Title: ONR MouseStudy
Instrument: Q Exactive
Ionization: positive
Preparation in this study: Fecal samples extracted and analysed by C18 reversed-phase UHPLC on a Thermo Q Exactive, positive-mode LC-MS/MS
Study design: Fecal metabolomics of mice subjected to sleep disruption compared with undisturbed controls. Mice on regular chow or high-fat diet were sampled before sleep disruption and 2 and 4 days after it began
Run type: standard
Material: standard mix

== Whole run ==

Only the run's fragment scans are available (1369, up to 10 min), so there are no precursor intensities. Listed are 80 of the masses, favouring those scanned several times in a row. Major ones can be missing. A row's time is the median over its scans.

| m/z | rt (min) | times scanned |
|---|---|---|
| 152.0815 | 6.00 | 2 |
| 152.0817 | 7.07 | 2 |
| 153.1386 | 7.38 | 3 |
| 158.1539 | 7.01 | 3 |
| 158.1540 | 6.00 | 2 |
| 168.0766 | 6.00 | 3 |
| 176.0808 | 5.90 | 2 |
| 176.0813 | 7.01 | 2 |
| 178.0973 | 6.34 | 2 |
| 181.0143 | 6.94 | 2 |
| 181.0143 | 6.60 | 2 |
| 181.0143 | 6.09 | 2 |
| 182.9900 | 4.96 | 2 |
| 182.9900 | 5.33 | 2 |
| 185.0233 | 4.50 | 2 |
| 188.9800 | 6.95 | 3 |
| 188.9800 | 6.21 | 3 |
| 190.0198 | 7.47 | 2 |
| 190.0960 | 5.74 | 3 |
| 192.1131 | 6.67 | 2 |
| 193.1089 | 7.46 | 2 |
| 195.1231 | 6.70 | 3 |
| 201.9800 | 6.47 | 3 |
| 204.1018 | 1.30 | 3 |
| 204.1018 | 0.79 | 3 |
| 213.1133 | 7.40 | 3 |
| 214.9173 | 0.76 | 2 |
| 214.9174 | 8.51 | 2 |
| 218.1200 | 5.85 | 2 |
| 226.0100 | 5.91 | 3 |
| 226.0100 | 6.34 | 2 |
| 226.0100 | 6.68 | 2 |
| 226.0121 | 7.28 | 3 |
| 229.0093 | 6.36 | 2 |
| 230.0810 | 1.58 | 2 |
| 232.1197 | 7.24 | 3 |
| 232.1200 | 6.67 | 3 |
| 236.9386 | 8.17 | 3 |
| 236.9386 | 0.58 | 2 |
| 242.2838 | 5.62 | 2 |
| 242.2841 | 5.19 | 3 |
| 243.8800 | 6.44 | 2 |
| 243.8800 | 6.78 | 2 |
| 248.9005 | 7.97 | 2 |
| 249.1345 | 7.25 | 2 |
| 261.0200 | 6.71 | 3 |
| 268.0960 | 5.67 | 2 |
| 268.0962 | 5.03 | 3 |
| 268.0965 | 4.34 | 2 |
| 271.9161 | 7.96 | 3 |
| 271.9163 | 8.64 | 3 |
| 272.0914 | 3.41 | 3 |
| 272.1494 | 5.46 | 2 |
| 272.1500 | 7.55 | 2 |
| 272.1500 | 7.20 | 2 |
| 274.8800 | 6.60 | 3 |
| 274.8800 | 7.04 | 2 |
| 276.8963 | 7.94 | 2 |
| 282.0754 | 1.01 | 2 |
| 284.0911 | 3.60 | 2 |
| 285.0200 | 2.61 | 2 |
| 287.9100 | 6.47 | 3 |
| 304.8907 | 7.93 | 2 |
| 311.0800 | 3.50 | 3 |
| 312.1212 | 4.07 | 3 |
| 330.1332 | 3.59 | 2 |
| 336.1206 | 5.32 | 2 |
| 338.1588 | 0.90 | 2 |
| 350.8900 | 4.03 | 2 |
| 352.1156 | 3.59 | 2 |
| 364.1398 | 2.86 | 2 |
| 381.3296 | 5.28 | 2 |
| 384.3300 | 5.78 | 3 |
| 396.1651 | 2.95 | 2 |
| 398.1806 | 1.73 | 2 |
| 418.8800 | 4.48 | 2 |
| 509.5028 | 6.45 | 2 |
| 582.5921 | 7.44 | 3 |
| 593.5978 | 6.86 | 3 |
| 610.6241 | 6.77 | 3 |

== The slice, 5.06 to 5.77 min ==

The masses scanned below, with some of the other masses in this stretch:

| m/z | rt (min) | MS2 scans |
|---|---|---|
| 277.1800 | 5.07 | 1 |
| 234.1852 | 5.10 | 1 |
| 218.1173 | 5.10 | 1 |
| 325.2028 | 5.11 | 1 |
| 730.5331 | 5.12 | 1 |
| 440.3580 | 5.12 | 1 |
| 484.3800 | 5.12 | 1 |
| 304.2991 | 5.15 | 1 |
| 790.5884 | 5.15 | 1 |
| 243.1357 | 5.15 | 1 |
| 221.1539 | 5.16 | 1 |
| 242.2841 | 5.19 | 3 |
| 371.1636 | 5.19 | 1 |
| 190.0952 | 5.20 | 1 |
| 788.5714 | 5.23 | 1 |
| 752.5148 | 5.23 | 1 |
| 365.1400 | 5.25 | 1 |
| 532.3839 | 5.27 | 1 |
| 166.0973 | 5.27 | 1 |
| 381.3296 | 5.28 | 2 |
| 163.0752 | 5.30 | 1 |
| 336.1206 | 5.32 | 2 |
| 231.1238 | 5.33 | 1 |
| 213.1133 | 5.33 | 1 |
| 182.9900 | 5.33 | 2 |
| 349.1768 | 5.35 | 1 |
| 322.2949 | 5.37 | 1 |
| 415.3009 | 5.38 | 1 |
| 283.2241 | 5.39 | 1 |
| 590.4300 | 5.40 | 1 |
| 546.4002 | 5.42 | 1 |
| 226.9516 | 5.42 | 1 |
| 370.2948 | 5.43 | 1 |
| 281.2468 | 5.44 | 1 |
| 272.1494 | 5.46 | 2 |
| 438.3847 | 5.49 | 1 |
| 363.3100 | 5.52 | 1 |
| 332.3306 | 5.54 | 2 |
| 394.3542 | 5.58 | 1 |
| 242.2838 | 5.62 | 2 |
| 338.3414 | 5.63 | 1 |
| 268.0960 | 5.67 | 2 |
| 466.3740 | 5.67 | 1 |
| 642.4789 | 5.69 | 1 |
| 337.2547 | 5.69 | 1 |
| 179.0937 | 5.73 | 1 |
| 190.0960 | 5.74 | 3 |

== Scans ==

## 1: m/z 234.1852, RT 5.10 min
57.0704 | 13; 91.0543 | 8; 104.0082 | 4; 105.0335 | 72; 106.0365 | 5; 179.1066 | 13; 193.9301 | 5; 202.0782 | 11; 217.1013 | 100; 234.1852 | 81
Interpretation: Tentative composition C15H24NO+.

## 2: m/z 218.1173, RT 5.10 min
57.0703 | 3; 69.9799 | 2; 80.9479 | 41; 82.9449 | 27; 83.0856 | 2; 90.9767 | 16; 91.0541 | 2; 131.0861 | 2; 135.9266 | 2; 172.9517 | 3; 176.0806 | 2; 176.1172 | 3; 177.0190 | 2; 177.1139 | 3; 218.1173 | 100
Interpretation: Reads as inorganic or metal-containing ion. This scan alone may not settle the call.

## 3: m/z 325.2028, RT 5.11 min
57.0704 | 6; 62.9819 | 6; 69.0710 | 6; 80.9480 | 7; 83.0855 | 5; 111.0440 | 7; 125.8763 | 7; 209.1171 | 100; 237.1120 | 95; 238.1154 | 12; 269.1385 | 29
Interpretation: Tentative composition C18H29O5+. This scan alone may not settle the call.
Fragment ions: 269.1385 = C14H21O5+ | 237.1120 = C13H17O4+ | 209.1171 = C12H17O3+ | 111.0440 = C6H7O2+ | 83.0855 = C6H11+ | 57.0704 = C4H9+

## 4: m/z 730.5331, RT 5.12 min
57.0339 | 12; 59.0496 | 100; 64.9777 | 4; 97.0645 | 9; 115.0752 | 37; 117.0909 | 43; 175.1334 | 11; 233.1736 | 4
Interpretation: Tentative composition C36H76NO13+.
Chance of each structure for C36H72O13 [M+NH4]+: CC(O)COC(C)COC(C)COC(C)COC(C)COC(C)COC(C)COC(C)COC(C)COC(C)COC(C)COCC1CO1 (in silico), p=12% | not listed, p=88%
Fragment ions: 175.1334 = C9H19O3+ | 117.0909 = C6H13O2+ | 115.0752 = C6H11O2+ | 97.0645 = C6H9O+ | 59.0496 = C3H7O+ | 57.0339 = C3H5O+

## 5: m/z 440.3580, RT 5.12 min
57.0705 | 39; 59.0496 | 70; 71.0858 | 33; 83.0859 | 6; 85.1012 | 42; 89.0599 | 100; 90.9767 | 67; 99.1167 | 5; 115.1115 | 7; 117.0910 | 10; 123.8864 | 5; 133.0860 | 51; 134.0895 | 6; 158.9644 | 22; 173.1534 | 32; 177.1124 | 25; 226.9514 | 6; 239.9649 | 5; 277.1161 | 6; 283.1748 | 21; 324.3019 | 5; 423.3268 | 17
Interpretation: Likely formula C22H46O7 ([M+NH4]+, ion C22H50NO7+). Likely class: Organooxygen compounds.
Chance of each structure for C22H46O7 [M+NH4]+: CCCCCCCCCCOCCOCCOCCOCCOCCOCCO, p=44% | CC(C)CCCCCCCOCCOCCOCCOCCOCCOCCO, p=7% | not listed, p=49%
Fragment ions: 283.1748 = C12H27O7+ | 177.1124 = C8H17O4+ | 173.1534 = C10H21O2+ | 133.0860 = C6H13O3+ | 117.0910 = C6H13O2+ | 115.1115 = C7H15O+ | 99.1167 = C7H15+ | 89.0599 = C4H9O2+ | 85.1012 = C6H13+ | 83.0859 = C6H11+ | 71.0858 = C5H11+ | 59.0496 = C3H7O+ | 57.0705 = C4H9+

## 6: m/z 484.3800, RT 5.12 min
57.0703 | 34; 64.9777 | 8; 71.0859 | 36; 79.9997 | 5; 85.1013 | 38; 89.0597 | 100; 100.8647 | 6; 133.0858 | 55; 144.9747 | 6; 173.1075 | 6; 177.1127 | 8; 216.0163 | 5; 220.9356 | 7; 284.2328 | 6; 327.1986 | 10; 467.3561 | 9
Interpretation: Tentatively CCCCCCCCCCOCCOCCOCCOCCOCCOCCOCCO or a related isomer (C24H50O8, [M+NH4]+). Likely class: Organooxygen compounds.
Fragment ions: 467.3561 = C24H51O8+ | 177.1127 = C8H17O4+ | 133.0858 = C6H13O3+ | 89.0597 = C4H9O2+ | 85.1013 = C6H13+ | 71.0859 = C5H11+ | 57.0703 = C4H9+

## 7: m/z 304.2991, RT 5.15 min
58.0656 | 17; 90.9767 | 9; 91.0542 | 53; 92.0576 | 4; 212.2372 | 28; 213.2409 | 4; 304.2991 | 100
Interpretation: [M]+ of C21H38N; probably Benzododecinium, CCCCCCCCCCCC[N+](C)(C)Cc1ccccc1 or a near isomer. Likely class: Benzene and substituted derivatives.
Fragment ions: 304.2991 = C21H38N+ (precursor) | 212.2372 = C14H30N+ | 91.0542 = C7H7+ | 58.0656 = C3H8N+

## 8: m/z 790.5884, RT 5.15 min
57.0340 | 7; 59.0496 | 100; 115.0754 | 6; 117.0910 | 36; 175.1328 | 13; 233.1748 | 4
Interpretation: Likely CC(O)COC(C)COC(C)COC(C)COC(C)COC(C)COC(C)COC(C)COC(C)COC(C)COC(C)COC(C)COC(C)CO (C39H80O14, [M+NH4]+). Likely class: Organooxygen compounds.
Chance of each structure for C39H80O14 [M+NH4]+: CC(O)COC(C)COC(C)COC(C)COC(C)COC(C)COC(C)COC(C)COC(C)COC(C)COC(C)COC(C)COC(C)CO, p=77% | not listed, p=23%
Fragment ions: 175.1328 = C9H19O3+ | 117.0910 = C6H13O2+ | 115.0754 = C6H11O2+ | 59.0496 = C3H7O+ | 57.0340 = C3H5O+

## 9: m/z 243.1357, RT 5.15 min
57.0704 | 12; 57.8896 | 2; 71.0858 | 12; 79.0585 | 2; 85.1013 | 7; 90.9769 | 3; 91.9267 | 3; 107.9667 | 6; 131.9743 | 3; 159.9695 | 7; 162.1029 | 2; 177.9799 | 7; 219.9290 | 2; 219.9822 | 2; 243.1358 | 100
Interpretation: Composition C14H20NaO2+; not identified further. Another ion of the same compound would help confirm this.

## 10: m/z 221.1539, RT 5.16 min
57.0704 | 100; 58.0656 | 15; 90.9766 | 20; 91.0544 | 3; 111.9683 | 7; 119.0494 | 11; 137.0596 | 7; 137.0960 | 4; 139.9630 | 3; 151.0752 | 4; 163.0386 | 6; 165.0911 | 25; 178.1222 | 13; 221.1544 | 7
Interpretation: Likely 2,6-Di-tert-butyl-1,4-benzoquinone, CC(C)(C)C1=CC(=O)C=C(C(C)(C)C)C1=O (C14H20O2, [M+H]+).
Chance of each structure for C14H20O2 [M+H]+: 2,6-Di-tert-butyl-1,4-benzoquinone, CC(C)(C)C1=CC(=O)C=C(C(C)(C)C)C1=O, p=82% | CC(C)(C)C1=CC(=O)C(C(C)(C)C)=CC1=O, p=7% | not listed, p=11%
Fragment ions: 221.1544 = C14H21O2+ (precursor) | 165.0911 = C10H13O2+ (*C1=CC(=O)C=C(C(C)(C)C)C1=O) | 137.0596 = C8H9O2+ | 119.0494 = C8H7O+ | 57.0704 = C4H9+ (*C(C)(C)C)

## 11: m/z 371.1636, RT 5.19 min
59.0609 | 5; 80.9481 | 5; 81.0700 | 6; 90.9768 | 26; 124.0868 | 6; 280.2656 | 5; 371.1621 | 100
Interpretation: Reads as metal adduct ion. This scan alone may not settle the call.

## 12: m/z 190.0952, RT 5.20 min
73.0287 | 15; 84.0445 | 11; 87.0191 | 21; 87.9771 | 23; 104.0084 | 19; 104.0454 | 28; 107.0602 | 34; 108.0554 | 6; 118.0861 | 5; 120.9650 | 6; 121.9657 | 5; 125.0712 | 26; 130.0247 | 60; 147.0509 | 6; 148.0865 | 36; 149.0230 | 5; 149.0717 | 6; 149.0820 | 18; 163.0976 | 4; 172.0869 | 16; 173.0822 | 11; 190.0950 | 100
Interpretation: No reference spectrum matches. No formula scored well. Fragments with one fitting formula: 148.0865 C8H10N3+, 118.0861 C5H12NO2+, 107.0602 C6H7N2+, 84.0445 C4H6NO+. Often a marker: 84.0445 (glutamate or glutamine fragment); isomers are possible.

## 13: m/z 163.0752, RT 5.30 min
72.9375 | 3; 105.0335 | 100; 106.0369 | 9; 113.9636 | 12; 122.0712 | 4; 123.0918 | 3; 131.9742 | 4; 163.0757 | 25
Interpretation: Composition C10H11O2+; not identified further. Possibly formed in the source.
Fragment ions: 163.0757 = C10H11O2+ (precursor) | 105.0335 = C7H5O+

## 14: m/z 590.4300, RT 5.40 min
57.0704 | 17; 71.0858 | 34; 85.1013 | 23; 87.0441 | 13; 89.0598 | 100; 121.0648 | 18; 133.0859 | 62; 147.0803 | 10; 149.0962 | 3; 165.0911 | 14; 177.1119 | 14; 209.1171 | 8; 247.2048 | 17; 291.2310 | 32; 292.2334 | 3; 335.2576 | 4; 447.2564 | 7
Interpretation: Likely formula C31H56O9 ([M+NH4]+, ion C31H60NO9+). Likely class: Phenol ethers.
Chance of each structure for C31H56O9 [M+NH4]+: CCCCCCCCCc1ccc(OCCOCCOCCOCCOCCOCCOCCOCCO)cc1, p=42% | CCCCCCC(C)(C)c1ccc(OCCOCCOCCOCCOCCOCCOCCOCCO)cc1, p=7% | CCC(C)CCC(CC)c1ccc(OCCOCCOCCOCCOCCOCCOCCOCCO)cc1, p=3% | not listed, p=48%
Fragment ions: 447.2564 = C22H39O9+ | 291.2310 = C19H31O2+ | 247.2048 = C17H27O+ | 209.1171 = C12H17O3+ | 165.0911 = C10H13O2+ | 147.0803 = C10H11O+ | 121.0648 = C8H9O+ | 87.0441 = C4H7O2+ | 85.1013 = C6H13+ | 71.0858 = C5H11+ | 57.0704 = C4H9+

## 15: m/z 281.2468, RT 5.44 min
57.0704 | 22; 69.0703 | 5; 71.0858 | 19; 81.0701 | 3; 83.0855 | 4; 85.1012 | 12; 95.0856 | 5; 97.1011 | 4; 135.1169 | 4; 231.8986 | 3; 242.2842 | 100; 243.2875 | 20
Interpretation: Composition C18H33O2+; not identified further. Much of the strong signal is not assigned to this ion.

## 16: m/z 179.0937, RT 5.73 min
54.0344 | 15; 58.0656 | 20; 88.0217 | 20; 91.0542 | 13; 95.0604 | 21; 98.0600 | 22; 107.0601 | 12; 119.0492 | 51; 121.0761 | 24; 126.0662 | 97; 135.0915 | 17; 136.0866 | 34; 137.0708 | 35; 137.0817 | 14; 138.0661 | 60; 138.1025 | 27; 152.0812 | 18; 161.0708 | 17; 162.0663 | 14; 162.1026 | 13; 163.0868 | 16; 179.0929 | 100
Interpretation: Composition C8H11N4O+; not identified further.
Fragment ions: 179.0929 = C8H11N4O+ (precursor) | 162.0663 = C8H8N3O+ | 152.0812 = C7H10N3O+ | 138.0661 = C6H8N3O+ | 137.0817 = C6H9N4+ | 137.0708 = C7H9N2O+ | 136.0866 = C7H10N3+ | 126.0662 = C5H8N3O+ | 121.0761 = C7H9N2+ | 107.0601 = C6H7N2+ | 98.0600 = C5H8NO+ | 95.0604 = C5H7N2+ | 58.0656 = C3H8N+ | 54.0344 = C3H4N+

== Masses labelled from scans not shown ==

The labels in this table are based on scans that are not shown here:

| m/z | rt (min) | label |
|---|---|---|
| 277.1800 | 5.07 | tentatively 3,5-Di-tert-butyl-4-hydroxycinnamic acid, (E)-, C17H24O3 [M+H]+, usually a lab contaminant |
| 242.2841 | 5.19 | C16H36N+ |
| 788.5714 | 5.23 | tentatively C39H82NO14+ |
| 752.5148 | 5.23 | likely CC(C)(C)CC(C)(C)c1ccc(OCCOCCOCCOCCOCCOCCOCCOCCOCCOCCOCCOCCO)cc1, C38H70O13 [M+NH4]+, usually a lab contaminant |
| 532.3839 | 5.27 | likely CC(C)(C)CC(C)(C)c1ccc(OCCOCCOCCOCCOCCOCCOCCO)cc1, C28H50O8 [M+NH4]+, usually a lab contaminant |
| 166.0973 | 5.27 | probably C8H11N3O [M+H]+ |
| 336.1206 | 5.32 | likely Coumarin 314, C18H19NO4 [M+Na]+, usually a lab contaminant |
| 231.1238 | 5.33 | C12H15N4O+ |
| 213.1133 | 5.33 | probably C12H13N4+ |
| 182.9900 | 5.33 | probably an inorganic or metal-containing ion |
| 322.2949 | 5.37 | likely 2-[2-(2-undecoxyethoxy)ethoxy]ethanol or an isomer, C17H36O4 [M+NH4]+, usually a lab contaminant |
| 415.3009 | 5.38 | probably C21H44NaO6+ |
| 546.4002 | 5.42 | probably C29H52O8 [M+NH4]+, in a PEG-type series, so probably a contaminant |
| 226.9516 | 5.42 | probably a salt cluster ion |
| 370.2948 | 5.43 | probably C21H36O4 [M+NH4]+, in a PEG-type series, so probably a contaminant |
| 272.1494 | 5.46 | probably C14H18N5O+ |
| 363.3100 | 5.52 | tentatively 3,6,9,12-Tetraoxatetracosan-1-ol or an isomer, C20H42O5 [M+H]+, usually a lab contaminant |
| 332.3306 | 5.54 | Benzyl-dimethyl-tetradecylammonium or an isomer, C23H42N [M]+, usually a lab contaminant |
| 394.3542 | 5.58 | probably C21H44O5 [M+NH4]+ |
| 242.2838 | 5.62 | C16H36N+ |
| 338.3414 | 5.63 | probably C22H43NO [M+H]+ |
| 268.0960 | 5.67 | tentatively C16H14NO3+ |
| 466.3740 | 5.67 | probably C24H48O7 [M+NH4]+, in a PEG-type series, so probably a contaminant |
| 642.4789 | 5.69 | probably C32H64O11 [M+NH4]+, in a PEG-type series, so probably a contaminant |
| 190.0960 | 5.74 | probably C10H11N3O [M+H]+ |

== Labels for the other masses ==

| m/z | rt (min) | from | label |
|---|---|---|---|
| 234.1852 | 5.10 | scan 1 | tentatively C15H24NO+ |
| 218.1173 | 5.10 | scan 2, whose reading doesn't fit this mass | unassigned |
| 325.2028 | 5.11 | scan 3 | tentatively C18H29O5+ |
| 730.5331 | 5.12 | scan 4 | tentatively C36H76NO13+ |
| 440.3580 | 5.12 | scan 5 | probably C22H46O7 [M+NH4]+ |
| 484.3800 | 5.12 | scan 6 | tentatively CCCCCCCCCCOCCOCCOCCOCCOCCOCCOCCO or an isomer, C24H50O8 [M+NH4]+, usually a lab contaminant |
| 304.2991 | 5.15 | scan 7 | likely Benzododecinium or an isomer, C21H38N [M]+, usually a lab contaminant |
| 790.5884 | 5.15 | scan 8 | likely CC(O)COC(C)COC(C)COC(C)COC(C)COC(C)COC(C)COC(C)COC(C)COC(C)COC(C)COC(C)COC(C)CO, C39H80O14 [M+NH4]+, usually a lab contaminant |
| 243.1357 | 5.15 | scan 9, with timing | probably [M+Na]+ of the molecule that gives 221.1539 (likely 2,6-Di-tert-butyl-1,4-benzoquinone), usually a lab contaminant |
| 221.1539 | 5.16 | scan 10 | likely 2,6-Di-tert-butyl-1,4-benzoquinone, C14H20O2 [M+H]+, usually a lab contaminant |
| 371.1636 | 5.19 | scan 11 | probably a metal adduct ion |
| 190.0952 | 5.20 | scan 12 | unassigned |
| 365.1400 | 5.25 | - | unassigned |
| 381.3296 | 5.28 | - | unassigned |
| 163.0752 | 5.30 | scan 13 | C10H11O2+ |
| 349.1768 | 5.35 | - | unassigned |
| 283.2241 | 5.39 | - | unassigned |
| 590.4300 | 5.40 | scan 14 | probably C31H56O9 [M+NH4]+, in a PEG-type series, so probably a contaminant |
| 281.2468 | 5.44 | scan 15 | probably C18H33O2+ (the spectrum may be mixed) |
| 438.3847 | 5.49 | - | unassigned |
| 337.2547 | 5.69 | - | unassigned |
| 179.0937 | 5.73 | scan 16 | C8H11N4O+ |

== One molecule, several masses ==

- At 5.16 min, 2 masses probably come from one molecule, likely 2,6-Di-tert-butyl-1,4-benzoquinone (C14H20O2), usually a lab contaminant: 221.1539 [M+H]+ and 243.1357 [M+Na]+.